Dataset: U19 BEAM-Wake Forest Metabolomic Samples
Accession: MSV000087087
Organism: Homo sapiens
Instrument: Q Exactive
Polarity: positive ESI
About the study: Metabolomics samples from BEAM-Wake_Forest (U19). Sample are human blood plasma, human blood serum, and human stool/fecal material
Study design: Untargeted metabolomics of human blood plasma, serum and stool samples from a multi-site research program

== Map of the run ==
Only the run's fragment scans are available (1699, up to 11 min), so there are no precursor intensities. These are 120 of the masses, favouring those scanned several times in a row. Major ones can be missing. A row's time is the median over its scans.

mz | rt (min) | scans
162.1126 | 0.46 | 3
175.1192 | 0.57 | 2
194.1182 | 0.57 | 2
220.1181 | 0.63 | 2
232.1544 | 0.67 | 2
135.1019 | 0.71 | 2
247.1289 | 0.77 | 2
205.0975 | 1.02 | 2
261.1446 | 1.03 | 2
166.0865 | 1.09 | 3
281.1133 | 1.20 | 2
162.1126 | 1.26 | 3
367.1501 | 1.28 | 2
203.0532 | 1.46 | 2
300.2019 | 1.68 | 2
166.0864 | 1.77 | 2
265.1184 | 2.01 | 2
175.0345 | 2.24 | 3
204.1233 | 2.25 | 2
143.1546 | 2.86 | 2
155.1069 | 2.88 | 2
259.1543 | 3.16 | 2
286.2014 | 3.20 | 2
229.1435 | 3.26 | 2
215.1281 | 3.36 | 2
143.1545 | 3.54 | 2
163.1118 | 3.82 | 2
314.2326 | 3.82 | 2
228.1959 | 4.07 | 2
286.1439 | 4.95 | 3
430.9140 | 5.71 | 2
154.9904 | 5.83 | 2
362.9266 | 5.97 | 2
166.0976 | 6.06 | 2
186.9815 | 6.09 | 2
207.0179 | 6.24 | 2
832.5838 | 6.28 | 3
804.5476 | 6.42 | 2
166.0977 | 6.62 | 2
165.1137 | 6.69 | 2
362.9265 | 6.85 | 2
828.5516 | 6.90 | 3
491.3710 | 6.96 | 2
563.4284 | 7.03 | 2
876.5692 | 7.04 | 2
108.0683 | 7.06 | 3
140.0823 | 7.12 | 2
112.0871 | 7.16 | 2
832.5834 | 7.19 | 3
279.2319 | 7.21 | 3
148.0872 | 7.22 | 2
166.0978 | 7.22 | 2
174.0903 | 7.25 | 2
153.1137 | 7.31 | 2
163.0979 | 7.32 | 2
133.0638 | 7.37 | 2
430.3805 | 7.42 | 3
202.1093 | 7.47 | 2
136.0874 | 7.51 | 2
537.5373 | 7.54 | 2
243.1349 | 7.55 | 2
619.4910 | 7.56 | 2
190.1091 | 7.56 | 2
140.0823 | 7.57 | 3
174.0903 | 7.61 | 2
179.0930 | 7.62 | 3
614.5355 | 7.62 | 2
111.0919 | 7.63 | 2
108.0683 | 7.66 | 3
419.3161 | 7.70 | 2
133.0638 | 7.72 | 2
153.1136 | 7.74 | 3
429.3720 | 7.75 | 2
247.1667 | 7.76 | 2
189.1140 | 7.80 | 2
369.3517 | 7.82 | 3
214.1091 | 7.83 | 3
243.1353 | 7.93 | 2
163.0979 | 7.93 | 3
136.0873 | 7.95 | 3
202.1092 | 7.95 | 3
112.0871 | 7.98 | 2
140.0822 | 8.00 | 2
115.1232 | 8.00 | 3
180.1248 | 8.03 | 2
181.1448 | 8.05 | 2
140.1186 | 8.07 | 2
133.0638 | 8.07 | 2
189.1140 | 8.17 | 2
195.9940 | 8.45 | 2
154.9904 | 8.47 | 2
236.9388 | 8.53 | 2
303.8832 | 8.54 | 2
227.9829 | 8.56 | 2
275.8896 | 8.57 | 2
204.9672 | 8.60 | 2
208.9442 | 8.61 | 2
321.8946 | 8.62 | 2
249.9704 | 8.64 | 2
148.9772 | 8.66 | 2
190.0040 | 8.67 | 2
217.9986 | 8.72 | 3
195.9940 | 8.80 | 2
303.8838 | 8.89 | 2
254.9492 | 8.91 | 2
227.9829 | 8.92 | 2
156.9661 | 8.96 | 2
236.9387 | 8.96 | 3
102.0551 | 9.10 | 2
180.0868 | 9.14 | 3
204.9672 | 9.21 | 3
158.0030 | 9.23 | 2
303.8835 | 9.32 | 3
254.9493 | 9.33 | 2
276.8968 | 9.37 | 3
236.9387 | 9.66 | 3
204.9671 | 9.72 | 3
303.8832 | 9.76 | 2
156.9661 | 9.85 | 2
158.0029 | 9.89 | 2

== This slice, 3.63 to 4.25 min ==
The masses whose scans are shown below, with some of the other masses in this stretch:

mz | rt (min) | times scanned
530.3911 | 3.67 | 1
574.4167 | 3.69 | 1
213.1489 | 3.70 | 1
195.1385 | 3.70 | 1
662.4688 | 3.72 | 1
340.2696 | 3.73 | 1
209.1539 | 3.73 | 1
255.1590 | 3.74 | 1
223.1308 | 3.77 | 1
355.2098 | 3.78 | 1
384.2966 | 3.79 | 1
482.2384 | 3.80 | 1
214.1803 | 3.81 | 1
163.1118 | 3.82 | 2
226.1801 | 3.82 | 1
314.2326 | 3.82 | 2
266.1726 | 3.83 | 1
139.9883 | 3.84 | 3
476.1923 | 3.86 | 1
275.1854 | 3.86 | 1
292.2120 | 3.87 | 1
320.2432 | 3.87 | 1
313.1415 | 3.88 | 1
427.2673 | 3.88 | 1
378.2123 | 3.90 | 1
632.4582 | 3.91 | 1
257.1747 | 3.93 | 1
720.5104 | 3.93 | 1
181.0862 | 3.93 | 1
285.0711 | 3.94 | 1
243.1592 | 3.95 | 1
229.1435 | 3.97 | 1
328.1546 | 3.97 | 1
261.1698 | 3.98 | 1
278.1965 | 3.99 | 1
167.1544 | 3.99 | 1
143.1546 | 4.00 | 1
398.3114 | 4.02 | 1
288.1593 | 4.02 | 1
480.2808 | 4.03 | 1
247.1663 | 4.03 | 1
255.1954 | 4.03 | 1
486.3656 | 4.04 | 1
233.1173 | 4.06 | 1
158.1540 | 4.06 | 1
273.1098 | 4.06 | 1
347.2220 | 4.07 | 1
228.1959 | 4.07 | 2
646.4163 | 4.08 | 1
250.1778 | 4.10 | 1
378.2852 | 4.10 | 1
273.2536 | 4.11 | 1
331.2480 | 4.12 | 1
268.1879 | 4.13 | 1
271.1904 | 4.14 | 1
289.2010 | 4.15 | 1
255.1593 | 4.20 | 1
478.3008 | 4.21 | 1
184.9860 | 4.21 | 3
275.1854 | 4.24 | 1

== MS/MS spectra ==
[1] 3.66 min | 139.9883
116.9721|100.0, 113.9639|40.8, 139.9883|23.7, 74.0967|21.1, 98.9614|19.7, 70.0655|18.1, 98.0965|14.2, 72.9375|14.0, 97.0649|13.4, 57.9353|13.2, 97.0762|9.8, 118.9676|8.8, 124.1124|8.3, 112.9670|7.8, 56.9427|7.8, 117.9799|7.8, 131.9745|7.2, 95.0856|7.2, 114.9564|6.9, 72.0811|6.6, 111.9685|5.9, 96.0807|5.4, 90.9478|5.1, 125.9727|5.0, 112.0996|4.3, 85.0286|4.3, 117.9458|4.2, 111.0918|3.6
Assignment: Likely inorganic or metal-containing ion.

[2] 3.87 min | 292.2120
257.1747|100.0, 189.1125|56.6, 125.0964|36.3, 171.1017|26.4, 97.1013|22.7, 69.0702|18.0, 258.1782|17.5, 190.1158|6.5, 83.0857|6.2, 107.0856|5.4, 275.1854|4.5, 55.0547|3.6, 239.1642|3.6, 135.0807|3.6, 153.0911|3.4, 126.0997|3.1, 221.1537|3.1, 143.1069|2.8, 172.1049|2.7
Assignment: [M+NH4]+ of C14H26O5; best candidate, uncertain: neopentyl glycol azelate, CC(C)(CO)COC(=O)CCCCCCCC(=O)O.
Structure candidates for C14H26O5 [M+NH4]+, most likely first:
neopentyl glycol azelate, CC(C)(CO)COC(=O)CCCCCCCC(=O)O 54%
9-(5-hydroxypentoxy)-9-oxononanoic acid, O=C(O)CCCCCCCC(=O)OCCCCCO 4%
something else 42%
Assigned peaks:
69.0702: C5H9+
83.0857: C6H11+
97.1013: C7H13+
107.0856: C8H11+
125.0964: C8H13O+
189.1125: C9H17O4+
257.1747: C14H25O4+ loss of H2O + NH3
275.1854: C14H27O5+ loss of NH3

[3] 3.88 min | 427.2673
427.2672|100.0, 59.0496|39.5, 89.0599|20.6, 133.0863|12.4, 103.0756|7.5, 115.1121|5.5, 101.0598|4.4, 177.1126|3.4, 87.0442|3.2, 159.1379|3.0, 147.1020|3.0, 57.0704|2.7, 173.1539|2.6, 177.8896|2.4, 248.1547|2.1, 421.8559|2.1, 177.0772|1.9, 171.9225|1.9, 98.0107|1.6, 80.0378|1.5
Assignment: Ion C21H40NaO7+, likely [M+Na]+ of C21H40O7; structure open. This ion alone may not settle the call.
Assigned peaks:
57.0704: C4H9+
59.0496: C3H7O+
87.0442: C4H7O2+
89.0599: C4H9O2+
101.0598: C5H9O2+
103.0756: C5H11O2+
115.1121: C7H15O+
133.0863: C6H13O3+
147.1020: C7H15O3+
159.1379: C9H19O2+
173.1539: C10H21O2+
177.1126: C8H17O4+
427.2672: C21H40NaO7+ precursor

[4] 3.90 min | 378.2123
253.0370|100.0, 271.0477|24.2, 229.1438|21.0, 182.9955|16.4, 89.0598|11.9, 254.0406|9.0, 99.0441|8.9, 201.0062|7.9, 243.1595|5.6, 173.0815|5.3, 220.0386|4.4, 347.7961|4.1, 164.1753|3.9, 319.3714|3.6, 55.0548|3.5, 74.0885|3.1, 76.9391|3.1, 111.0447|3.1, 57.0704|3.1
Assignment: Low-mass fragments fit 173.0815 C8H13O4+, 99.0441 C5H7O2+, 89.0598 C4H9O2+.

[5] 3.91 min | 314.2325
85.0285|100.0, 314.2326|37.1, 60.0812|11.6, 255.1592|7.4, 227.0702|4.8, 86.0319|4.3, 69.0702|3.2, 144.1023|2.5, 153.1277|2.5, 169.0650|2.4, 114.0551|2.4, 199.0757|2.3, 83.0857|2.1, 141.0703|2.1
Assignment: Lipid: CAR 10:1 (C17H31NO4, [M+H]+). Double-bond position and branching are not determined.
Assigned peaks:
60.0812: C3H10N+
85.0285: C4H5O2+
255.1592: C14H23O4+ loss of C3H9N
314.2326: C17H32NO4+ precursor

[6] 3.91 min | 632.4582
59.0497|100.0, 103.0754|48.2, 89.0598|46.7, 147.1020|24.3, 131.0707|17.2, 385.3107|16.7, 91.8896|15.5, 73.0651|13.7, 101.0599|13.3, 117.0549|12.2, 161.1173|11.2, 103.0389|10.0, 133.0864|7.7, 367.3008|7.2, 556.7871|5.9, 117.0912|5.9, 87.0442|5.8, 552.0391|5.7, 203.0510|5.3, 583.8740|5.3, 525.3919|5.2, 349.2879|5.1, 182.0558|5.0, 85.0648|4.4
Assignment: Ion C30H66NO12+, likely [M+NH4]+ of C30H62O12; structure open.
Structure candidates for C30H62O12 [M+NH4]+, most likely first:
CCCCCCCOCCOCCOCCOCCOCCOCCOCCOCCOCCOCCOCCOC 33%
something else 67%
Assigned peaks:
59.0497: C3H7O+
73.0651: C4H9O+
85.0648: C5H9O+
87.0442: C4H7O2+
89.0598: C4H9O2+
101.0599: C5H9O2+
103.0389: C4H7O3+
103.0754: C5H11O2+
117.0549: C5H9O3+
117.0912: C6H13O2+
131.0707: C6H11O3+
133.0864: C6H13O3+
147.1020: C7H15O3+
161.1173: C8H17O3+

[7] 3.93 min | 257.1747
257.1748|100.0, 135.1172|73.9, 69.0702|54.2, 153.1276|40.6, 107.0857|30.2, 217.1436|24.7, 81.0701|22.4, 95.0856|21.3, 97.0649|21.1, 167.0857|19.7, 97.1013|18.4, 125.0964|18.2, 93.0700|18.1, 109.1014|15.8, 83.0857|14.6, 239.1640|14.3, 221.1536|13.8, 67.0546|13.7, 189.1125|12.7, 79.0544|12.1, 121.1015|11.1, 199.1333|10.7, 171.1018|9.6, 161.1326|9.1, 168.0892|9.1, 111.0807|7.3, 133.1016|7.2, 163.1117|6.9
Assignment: Appears at about the same time as scan 2, and together they fit one molecule, C14H26O5, as [M+NH4]+ there and [M+H-H2O]+ here. The ion is then C14H25O4+.
Assigned peaks:
67.0546: C5H7+
69.0702: C5H9+
79.0544: C6H7+
81.0701: C6H9+
83.0857: C6H11+
93.0700: C7H9+
95.0856: C7H11+
97.0649: C6H9O+
97.1013: C7H13+
107.0857: C8H11+
109.1014: C8H13+
111.0807: C7H11O+
121.1015: C9H13+
125.0964: C8H13O+
133.1016: C10H13+
135.1172: C10H15+
153.1276: C10H17O+
161.1326: C12H17+
163.1117: C11H15O+
171.1018: C9H15O3+ loss of C5H10O
189.1125: C9H17O4+ loss of C5H8
199.1333: C11H19O3+ loss of C3H6O
217.1436: C11H21O4+ loss of C3H4
221.1536: C14H21O2+ loss of 2 H2O
239.1640: C14H23O3+ loss of H2O
257.1748: C14H25O4+ precursor

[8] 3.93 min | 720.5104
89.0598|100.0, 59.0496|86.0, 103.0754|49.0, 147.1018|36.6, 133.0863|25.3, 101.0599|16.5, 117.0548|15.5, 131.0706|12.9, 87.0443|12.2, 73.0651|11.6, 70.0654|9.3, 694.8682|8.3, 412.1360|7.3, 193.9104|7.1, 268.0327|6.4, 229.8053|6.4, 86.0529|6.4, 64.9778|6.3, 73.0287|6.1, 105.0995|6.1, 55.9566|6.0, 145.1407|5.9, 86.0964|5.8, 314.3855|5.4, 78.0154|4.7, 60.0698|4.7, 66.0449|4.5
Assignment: Low-mass fragments fit 147.1018 C7H15O3+, 133.0863 C6H13O3+, 131.0706 C6H11O3+, 117.0548 C5H9O3+, 103.0754 C5H11O2+, 101.0599 C5H9O2+, 89.0598 C4H9O2+, 87.0443 C4H7O2+, 86.0964 C5H12N+, 73.0651 C4H9O+, 73.0287 C3H5O2+, 70.0654 C4H8N+, 59.0496 C3H7O+. Possible markers: 133.0863 (polyethylene glycol unit), 89.0598 (polyethylene glycol unit).

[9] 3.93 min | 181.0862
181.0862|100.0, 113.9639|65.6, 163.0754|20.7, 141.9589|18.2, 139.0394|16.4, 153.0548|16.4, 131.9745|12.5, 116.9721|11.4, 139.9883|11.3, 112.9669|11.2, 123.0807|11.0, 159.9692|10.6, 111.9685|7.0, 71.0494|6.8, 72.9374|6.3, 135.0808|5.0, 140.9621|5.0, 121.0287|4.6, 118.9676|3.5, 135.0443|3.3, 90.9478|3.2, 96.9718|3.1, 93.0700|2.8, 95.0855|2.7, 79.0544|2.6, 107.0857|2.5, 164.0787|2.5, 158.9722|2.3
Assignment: Ion C10H13O3+, likely [M+H]+ of C10H12O3; structure open.

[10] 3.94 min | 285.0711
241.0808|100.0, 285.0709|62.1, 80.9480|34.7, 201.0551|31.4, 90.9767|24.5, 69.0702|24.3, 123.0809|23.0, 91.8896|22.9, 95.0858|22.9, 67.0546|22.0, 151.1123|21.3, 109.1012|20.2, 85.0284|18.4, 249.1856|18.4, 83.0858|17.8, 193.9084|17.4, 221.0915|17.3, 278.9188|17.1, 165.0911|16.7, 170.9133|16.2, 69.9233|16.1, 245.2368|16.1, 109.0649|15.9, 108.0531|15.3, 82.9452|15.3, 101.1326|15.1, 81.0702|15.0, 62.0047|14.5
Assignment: Losses from the precursor: CO2 to 241.0808. Low-mass fragments fit 85.0284 C4H5O2+, 83.0858 C6H11+, 81.0702 C6H9+, 69.0702 C5H9+, 67.0546 C5H7+.

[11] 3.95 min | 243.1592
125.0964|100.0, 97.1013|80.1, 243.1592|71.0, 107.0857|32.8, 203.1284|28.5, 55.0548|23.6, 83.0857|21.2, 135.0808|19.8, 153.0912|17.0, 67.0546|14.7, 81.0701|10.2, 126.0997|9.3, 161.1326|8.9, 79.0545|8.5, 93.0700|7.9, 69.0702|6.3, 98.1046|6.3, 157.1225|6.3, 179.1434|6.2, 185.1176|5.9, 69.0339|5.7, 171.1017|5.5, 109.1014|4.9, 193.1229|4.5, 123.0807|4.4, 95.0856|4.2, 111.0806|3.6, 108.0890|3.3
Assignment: The ion is C13H23O4+.
Assigned peaks:
55.0548: C4H7+
67.0546: C5H7+
69.0339: C4H5O+
69.0702: C5H9+
79.0545: C6H7+
81.0701: C6H9+
83.0857: C6H11+
93.0700: C7H9+
95.0856: C7H11+
97.1013: C7H13+
107.0857: C8H11+
109.1014: C8H13+
123.0807: C8H11O+
125.0964: C8H13O+
153.0912: C9H13O2+ loss of C4H10O2
157.1225: C9H17O2+ loss of C4H6O2
161.1326: C12H17+
171.1017: C9H15O3+ loss of C4H8O
179.1434: C12H19O+ loss of CH2O2 + H2O
185.1176: C10H17O3+ loss of C3H6O
193.1229: C12H17O2+
203.1284: C10H19O4+ loss of C3H4
243.1592: C13H23O4+ precursor

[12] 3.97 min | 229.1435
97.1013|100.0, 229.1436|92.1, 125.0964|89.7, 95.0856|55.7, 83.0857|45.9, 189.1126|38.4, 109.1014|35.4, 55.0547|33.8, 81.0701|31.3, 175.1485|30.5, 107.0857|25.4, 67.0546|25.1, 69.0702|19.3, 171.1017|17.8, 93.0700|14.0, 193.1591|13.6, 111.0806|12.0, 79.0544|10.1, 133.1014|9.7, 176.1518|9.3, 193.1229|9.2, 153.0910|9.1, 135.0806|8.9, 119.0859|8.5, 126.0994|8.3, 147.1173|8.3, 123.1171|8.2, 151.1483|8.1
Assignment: The ion is C12H21O4+.
Assigned peaks:
55.0547: C4H7+
67.0546: C5H7+
69.0702: C5H9+
79.0544: C6H7+
81.0701: C6H9+
83.0857: C6H11+
93.0700: C7H9+
95.0856: C7H11+
97.1013: C7H13+
107.0857: C8H11+
109.1014: C8H13+
111.0806: C7H11O+
119.0859: C9H11+
123.1171: C9H15+
125.0964: C8H13O+
133.1014: C10H13+
135.0806: C9H11O+
147.1173: C11H15+
151.1483: C11H19+ loss of CH2O4
153.0910: C9H13O2+ loss of C3H8O2
171.1017: C9H15O3+ loss of C3H6O
189.1126: C9H17O4+ loss of C3H4
193.1229: C12H17O2+ loss of 2 H2O
229.1436: C12H21O4+ precursor

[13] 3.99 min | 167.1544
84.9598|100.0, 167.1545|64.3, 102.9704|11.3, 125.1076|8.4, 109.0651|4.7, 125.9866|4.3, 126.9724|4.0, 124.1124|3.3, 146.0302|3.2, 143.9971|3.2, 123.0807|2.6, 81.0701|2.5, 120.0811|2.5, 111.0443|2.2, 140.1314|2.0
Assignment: Tentative composition C10H19N2+. The call may need more than this one scan. Much of the strong signal is not assigned to this ion.

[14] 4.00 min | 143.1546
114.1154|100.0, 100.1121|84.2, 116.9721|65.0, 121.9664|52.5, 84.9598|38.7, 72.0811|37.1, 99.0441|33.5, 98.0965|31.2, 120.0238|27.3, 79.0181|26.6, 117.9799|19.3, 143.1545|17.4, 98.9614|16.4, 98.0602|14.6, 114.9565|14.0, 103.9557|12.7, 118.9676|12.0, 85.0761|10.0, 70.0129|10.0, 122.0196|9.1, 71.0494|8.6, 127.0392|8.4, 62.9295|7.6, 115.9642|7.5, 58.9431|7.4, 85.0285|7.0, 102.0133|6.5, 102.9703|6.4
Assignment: Ion C8H19N2+, likely [M+H]+ of C8H18N2; structure open. Much of the strong signal is not assigned to this ion.

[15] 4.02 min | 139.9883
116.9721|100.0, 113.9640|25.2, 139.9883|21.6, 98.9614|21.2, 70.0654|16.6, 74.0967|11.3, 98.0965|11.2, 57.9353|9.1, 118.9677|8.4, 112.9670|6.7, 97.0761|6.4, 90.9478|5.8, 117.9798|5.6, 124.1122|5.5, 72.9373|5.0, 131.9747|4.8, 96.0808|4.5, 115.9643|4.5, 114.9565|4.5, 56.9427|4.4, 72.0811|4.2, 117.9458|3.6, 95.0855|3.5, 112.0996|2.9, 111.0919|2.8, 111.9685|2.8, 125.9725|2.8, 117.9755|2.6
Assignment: Likely inorganic or metal-containing ion.

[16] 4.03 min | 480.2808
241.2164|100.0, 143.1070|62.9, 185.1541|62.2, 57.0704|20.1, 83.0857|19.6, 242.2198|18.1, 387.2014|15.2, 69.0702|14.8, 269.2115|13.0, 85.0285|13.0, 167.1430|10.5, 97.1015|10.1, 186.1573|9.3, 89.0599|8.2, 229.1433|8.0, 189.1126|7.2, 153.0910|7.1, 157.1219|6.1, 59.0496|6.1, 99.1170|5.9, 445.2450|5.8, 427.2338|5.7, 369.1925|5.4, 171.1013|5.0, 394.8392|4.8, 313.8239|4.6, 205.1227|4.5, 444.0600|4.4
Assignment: Ion C22H42NO10+, likely [M+NH4]+ of C22H38O10; structure open.
Assigned peaks:
57.0704: C4H9+
59.0496: C3H7O+
69.0702: C5H9+
83.0857: C6H11+
85.0285: C4H5O2+
89.0599: C4H9O2+
97.1015: C7H13+
99.1170: C7H15+
143.1070: C8H15O2+
153.0910: C9H13O2+
157.1219: C9H17O2+
167.1430: C11H19O+
171.1013: C9H15O3+
185.1541: C11H21O2+
189.1126: C9H17O4+
205.1227: C13H17O2+
229.1433: C12H21O4+
241.2164: C15H29O2+
269.2115: C16H29O3+
369.1925: C19H29O7+
387.2014: C19H31O8+
427.2338: C22H35O8+ loss of 2 H2O + NH3
445.2450: C22H37O9+ loss of H2O + NH3

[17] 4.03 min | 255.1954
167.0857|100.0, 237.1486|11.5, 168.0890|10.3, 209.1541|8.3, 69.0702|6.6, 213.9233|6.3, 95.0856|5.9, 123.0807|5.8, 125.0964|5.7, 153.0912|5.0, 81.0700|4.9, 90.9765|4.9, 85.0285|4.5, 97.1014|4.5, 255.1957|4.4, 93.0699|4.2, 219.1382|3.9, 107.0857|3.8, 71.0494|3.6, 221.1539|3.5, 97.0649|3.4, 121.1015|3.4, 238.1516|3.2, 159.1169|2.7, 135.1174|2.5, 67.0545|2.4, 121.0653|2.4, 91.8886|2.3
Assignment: Tentative composition C15H27O3+. This ion alone may not settle the call. Much of the strong signal is not assigned to this ion.

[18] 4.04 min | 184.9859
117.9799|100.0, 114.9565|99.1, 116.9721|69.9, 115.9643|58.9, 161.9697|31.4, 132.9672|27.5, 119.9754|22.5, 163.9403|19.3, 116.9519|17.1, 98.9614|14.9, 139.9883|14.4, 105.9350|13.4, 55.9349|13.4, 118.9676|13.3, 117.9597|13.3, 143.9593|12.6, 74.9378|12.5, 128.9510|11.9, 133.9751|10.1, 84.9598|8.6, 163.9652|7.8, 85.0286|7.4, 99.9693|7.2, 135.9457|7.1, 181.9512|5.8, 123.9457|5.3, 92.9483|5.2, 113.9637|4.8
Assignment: Likely inorganic or metal-containing ion.

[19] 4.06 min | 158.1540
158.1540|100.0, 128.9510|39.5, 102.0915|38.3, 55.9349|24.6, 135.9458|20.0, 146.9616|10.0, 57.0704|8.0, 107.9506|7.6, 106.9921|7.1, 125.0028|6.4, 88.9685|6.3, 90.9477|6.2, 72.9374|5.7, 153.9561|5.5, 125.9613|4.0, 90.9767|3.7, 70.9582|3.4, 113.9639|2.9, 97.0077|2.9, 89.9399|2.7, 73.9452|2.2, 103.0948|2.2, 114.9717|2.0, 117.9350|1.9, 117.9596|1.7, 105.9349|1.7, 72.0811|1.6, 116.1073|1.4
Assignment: Ion C9H20NO+, likely [M+H]+ of C9H19NO; structure open.

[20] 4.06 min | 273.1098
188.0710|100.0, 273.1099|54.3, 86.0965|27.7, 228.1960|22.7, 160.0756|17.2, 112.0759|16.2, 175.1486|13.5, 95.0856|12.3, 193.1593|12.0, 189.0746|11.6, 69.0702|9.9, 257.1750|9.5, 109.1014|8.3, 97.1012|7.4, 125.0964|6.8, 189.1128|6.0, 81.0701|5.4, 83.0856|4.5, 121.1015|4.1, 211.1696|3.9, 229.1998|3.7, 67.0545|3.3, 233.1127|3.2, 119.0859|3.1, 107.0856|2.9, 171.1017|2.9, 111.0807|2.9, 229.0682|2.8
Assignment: Low-mass fragments fit 125.0964 C8H13O+, 112.0759 C6H10NO+, 109.1014 C8H13+, 97.1012 C7H13+, 95.0856 C7H11+, 86.0965 C5H12N+, 81.0701 C6H9+, 69.0702 C5H9+. Possible markers: 86.0965 (leucine or isoleucine immonium).

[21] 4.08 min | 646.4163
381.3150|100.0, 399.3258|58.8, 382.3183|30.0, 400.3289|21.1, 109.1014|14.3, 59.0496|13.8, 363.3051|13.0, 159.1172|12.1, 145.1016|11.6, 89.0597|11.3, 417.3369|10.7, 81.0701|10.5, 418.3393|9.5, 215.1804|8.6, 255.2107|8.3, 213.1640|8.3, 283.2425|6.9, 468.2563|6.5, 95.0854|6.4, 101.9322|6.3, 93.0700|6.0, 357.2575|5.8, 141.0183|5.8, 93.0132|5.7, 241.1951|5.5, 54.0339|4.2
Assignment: Ion C33H60NO11+, likely [M+NH4]+ of C33H56O11; structure open.

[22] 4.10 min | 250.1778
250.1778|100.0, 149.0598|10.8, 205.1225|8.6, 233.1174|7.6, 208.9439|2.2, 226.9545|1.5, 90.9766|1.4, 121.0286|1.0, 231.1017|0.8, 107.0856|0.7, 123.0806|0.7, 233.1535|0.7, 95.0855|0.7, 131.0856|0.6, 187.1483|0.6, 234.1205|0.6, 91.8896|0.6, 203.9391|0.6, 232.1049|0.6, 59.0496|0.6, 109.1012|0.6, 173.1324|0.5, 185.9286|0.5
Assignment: The ion is C13H25NNaO2+. This ion alone may not settle the call.

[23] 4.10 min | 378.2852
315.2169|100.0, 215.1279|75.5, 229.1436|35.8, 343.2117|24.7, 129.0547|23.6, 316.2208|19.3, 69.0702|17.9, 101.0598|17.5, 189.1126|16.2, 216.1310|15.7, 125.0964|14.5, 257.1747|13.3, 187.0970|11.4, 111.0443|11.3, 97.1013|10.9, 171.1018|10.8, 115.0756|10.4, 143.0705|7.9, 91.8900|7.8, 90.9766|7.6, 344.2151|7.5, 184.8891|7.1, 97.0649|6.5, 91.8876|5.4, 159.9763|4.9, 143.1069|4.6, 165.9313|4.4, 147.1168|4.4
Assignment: Ion C19H40NO6+, likely [M+NH4]+ of C19H36O6; structure open.
Structure candidates for C19H36O6 [M+NH4]+, most likely first:
bis(5-hydroxypentyl) nonanedioate, O=C(CCCCCCCC(=O)OCCCCCO)OCCCCCO 10%
something else 90%
Assigned peaks:
69.0702: C5H9+
97.0649: C6H9O+
97.1013: C7H13+
101.0598: C5H9O2+
111.0443: C6H7O2+
115.0756: C6H11O2+
125.0964: C8H13O+
129.0547: C6H9O3+
143.0705: C7H11O3+
143.1069: C8H15O2+
147.1168: C11H15+
171.1018: C9H15O3+
187.0970: C9H15O4+
189.1126: C9H17O4+
315.2169: C17H31O5+

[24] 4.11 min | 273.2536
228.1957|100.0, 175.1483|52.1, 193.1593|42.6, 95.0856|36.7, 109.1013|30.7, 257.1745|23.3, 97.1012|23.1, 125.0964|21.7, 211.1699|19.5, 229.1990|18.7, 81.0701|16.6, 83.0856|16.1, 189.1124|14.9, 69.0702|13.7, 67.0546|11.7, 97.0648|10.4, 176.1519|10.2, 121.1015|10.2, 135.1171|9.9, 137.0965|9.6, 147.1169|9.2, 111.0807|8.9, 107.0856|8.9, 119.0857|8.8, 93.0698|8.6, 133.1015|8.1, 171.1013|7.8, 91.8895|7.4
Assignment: Losses from the precursor: C2H7N to 228.1957. Low-mass fragments fit 109.1013 C8H13+, 97.1012 C7H13+, 95.0856 C7H11+, 83.0856 C6H11+, 81.0701 C6H9+, 69.0702 C5H9+, 67.0546 C5H7+. Tentative formulas, best first: C15H33N2O2+, score 0.14.

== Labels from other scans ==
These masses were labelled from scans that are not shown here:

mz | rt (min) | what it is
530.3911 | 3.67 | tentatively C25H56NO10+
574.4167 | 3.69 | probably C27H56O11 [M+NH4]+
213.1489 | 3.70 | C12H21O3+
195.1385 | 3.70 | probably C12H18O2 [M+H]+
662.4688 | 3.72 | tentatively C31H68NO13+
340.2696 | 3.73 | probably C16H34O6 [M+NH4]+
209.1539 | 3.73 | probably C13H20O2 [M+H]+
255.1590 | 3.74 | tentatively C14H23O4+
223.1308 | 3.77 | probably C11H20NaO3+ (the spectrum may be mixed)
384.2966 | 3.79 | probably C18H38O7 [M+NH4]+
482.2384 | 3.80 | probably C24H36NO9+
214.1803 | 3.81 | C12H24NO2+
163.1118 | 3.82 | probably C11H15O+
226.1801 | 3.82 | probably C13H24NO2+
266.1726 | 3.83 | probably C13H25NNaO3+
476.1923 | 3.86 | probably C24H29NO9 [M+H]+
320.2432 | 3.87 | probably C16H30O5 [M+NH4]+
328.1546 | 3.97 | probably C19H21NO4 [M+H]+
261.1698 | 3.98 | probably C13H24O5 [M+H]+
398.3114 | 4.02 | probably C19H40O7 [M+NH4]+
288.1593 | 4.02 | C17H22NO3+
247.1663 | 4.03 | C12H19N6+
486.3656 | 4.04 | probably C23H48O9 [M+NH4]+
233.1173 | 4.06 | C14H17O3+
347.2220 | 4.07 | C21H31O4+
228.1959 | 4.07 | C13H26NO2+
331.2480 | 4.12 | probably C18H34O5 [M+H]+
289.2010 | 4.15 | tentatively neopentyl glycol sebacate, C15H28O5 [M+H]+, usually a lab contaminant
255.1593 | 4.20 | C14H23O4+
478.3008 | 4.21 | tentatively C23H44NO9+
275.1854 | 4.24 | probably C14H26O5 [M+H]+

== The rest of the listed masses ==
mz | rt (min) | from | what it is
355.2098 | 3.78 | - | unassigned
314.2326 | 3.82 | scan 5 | CAR 10:1, C17H31NO4 [M+H]+
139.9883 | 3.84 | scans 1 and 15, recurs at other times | probably an inorganic or metal-containing ion (perhaps background, or a peak's tail)
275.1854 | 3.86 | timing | probably [M+H]+ of the molecule that gives 292.2120 (tentatively neopentyl glycol azelate), usually a lab contaminant
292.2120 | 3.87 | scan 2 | tentatively neopentyl glycol azelate, C14H26O5 [M+NH4]+, usually a lab contaminant
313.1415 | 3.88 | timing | probably [M+K]+ of the molecule that gives 292.2120 (tentatively neopentyl glycol azelate), usually a lab contaminant
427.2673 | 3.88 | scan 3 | probably C21H40O7 [M+Na]+
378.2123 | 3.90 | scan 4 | unassigned
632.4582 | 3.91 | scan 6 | probably C30H62O12 [M+NH4]+
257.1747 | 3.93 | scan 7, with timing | probably [M+H-H2O]+ of the molecule that gives 292.2120 (tentatively neopentyl glycol azelate), usually a lab contaminant
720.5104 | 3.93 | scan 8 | unassigned
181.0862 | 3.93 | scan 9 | probably C10H12O3 [M+H]+
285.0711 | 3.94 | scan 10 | unassigned
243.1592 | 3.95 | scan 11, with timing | probably [M+H-H2O]+ of the molecule that gives 261.1698 (C13H24O5)
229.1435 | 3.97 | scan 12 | C12H21O4+
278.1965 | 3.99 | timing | probably [M+NH4]+ of the molecule that gives 261.1698 (C13H24O5)
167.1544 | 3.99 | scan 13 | tentatively C10H19N2+ (the spectrum may be mixed)
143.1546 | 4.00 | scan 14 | probably C8H18N2 [M+H]+ (the spectrum may be mixed)
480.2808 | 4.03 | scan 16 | probably C22H38O10 [M+NH4]+
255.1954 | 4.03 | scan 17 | tentatively C15H27O3+ (the spectrum may be mixed)
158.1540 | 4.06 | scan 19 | probably C9H19NO [M+H]+
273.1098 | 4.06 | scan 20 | unassigned
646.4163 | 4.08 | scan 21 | probably C33H56O11 [M+NH4]+
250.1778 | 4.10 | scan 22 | probably C13H25NNaO2+
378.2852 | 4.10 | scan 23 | probably C19H36O6 [M+NH4]+
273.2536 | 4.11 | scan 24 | unassigned
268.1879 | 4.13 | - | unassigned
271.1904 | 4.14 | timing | probably [M+H-H2O]+ of the molecule that gives 289.2010 (tentatively neopentyl glycol sebacate), usually a lab contaminant
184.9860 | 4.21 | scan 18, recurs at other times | probably an inorganic or metal-containing ion (perhaps background, or a peak's tail)

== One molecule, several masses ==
- At 3.87 min, 4 masses probably come from one molecule, tentatively neopentyl glycol azelate (C14H26O5), usually a lab contaminant: 292.2120 [M+NH4]+, 275.1854 [M+H]+, 313.1415 [M+K]+ and 257.1747 [M+H-H2O]+.
- At 3.98 min, 3 masses probably come from one molecule, C13H24O5: 261.1698 [M+H]+, 278.1965 [M+NH4]+ and 243.1592 [M+H-H2O]+.
- At 4.15 min, 2 masses probably come from one molecule, tentatively neopentyl glycol sebacate (C15H28O5), usually a lab contaminant: 289.2010 [M+H]+ and 271.1904 [M+H-H2O]+.